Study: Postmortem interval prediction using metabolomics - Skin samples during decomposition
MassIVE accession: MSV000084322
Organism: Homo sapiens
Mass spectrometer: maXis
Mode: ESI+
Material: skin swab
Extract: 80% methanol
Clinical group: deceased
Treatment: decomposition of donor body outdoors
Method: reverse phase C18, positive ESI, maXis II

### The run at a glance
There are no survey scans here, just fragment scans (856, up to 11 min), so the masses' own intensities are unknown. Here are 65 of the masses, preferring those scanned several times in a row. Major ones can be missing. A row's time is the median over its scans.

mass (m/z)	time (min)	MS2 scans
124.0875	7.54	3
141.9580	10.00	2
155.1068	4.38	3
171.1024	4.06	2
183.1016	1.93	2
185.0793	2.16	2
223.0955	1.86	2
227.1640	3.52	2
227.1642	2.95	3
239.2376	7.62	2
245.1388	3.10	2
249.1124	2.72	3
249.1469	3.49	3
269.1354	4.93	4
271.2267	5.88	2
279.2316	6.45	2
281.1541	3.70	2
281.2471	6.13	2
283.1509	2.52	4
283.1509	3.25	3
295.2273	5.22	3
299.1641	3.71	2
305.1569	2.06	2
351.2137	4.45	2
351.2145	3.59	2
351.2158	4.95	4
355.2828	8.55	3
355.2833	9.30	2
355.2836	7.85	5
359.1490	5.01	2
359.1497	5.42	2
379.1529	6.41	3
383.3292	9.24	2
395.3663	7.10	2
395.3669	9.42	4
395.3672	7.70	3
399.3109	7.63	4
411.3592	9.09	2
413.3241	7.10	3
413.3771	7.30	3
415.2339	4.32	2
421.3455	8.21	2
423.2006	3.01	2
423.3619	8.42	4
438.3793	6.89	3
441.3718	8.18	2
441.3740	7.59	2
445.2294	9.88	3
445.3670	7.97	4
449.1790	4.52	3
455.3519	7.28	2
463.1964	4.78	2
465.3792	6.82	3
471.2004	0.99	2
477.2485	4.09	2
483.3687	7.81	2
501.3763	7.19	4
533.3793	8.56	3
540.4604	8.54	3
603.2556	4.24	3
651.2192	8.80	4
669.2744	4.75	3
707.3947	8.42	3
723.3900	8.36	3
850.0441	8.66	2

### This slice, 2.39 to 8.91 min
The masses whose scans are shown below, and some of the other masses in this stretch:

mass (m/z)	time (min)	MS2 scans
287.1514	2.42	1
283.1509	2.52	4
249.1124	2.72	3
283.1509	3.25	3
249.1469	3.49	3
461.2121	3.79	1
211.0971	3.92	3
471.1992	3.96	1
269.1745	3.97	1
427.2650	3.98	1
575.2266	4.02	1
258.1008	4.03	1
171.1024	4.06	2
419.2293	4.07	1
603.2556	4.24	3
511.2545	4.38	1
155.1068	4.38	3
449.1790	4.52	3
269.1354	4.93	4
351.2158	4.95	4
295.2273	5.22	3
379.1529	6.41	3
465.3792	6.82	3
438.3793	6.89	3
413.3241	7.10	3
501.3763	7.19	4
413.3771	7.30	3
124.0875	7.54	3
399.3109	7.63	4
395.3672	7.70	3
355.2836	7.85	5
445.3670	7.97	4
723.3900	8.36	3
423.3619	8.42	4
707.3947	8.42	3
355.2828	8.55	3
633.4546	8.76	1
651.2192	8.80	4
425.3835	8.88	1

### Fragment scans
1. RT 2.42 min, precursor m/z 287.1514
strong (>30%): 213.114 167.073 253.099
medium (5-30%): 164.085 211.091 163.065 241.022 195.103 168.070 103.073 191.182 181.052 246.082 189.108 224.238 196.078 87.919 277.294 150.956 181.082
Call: Best ion formula, uncertain: C14H23O6+. This scan alone may not settle the call. Much of the strong signal is not assigned to this ion.

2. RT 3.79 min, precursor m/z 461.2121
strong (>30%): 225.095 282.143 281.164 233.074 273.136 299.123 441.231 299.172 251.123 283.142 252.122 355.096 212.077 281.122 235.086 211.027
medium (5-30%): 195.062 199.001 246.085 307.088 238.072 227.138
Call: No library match. No formula scored well.

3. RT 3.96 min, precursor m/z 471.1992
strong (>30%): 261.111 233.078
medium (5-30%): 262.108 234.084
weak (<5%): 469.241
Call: C24H32NaO8+; most likely C24H32O8 as [M+Na]+. No structure assigned. (p = 0.79)

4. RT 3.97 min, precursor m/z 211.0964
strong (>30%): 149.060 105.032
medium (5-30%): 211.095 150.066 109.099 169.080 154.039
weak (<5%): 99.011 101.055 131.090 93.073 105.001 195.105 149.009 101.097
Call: Likely 2-(2-Hydroxyethoxy)ethyl benzoate, O=C(OCCOCCO)c1ccccc1 (C11H14O4, [M+H]+). (p = 0.76). Class: Benzene and substituted derivatives. This scan alone may not settle the call.
Chance of each structure for C11H14O4 [M+H]+: 0.76 2-(2-Hydroxyethoxy)ethyl benzoate, O=C(OCCOCCO)c1ccccc1 | 0.24 something else
Assigned peaks: 105.032 C7H5O+ benzoyl | 149.060 C9H9O2+ (*CCOC(=O)c1ccccc1) | 211.095 C11H15O4+ (precursor)

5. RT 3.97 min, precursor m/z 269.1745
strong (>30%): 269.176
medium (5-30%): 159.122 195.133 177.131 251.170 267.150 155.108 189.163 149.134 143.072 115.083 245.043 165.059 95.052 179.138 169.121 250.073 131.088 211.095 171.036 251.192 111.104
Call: Best ion formula, uncertain: C15H25O4+.

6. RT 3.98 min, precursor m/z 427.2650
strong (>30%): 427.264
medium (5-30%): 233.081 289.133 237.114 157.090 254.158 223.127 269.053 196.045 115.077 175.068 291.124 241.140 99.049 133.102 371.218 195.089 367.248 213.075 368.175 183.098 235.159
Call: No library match. No formula scored well. Neutral losses: C2H4O2 to 367.248. Low-mass fragments fit 115.077 C6H11O2+.

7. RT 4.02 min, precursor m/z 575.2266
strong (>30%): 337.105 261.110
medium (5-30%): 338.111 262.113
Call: Best ion formula, uncertain: C31H36NaO9+. (p = 0.60)

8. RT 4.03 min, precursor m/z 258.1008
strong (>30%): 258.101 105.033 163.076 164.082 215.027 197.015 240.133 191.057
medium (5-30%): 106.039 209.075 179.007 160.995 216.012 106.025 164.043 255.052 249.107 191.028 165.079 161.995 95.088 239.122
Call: Probably not a sample metabolite as such: calcium adduct ion, CaC10H20NO4+. (p = 0.52)

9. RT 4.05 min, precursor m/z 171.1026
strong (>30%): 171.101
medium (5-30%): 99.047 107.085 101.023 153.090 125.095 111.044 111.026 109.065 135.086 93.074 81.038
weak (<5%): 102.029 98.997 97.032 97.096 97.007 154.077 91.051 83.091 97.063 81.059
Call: Ion formula C9H15O3+; adduct and structure open. This scan alone may not settle the call.

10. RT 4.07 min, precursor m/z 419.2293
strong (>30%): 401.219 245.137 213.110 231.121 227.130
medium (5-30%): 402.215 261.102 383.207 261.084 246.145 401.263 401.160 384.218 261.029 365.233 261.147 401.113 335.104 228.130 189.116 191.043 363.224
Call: Best ion formula, uncertain: C20H35O9+.
Assigned peaks: 213.110 C11H17O4+ | 227.130 C12H19O4+ (C8H16O5 lost) | 231.121 C11H19O5+ (C9H16O4 lost) | 245.137 C12H21O5+ (C8H14O4 lost) | 383.207 C20H31O7+ (2 H2O lost) | 401.219 C20H33O8+ (H2O lost)

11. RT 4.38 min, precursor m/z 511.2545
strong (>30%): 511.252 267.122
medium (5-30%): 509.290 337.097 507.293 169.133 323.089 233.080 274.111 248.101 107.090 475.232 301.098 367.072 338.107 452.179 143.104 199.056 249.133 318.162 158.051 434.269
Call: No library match. No formula scored well. Neutral losses: 2 H2O to 475.232, C3H9N to 452.179.

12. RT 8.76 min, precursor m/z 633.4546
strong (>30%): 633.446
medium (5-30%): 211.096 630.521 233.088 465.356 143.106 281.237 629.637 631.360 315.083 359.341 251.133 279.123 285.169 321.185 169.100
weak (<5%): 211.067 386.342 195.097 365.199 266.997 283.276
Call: Best ion formula, uncertain: C39H62NaO5+. This ion alone may not settle the call.

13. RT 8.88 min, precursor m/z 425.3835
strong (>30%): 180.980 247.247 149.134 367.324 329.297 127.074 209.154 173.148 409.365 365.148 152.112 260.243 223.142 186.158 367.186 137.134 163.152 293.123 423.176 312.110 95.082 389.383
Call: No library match. No formula scored well. Low-mass fragments fit 149.134 C11H17+, 137.134 C10H17+.

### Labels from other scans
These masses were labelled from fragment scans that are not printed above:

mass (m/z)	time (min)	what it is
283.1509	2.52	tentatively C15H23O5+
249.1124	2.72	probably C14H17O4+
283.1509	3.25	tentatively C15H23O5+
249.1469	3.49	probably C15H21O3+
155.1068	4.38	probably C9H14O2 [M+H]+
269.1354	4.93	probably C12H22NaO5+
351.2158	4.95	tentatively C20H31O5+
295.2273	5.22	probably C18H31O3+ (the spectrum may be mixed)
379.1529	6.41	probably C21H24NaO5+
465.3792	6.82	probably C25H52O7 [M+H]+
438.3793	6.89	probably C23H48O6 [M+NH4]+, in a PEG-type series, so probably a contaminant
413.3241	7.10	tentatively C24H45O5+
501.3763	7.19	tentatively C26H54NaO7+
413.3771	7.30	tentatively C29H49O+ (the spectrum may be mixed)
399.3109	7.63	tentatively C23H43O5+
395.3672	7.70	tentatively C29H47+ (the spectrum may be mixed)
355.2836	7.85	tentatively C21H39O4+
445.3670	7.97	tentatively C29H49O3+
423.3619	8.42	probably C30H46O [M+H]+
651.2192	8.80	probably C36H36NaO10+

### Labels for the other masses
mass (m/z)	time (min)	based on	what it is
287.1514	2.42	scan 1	tentatively C14H23O6+ (the spectrum may be mixed)
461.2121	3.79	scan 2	no label
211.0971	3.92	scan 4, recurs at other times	likely 2-(2-Hydroxyethoxy)ethyl benzoate, C11H14O4 [M+H]+, usually a lab contaminant (perhaps background, or a peak's tail)
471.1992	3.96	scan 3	probably C24H32O8 [M+Na]+
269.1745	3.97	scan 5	tentatively C15H25O4+
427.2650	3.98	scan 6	no label
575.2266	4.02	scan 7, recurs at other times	tentatively C31H36NaO9+ (perhaps background, or a peak's tail)
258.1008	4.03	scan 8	probably a calcium adduct ion
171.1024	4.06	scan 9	probably C9H15O3+
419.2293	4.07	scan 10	tentatively C20H35O9+
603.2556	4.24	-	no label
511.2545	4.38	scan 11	no label
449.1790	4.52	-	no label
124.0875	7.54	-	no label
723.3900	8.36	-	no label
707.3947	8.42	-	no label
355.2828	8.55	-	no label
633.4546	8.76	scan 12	tentatively C39H62NaO5+
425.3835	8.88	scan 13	no label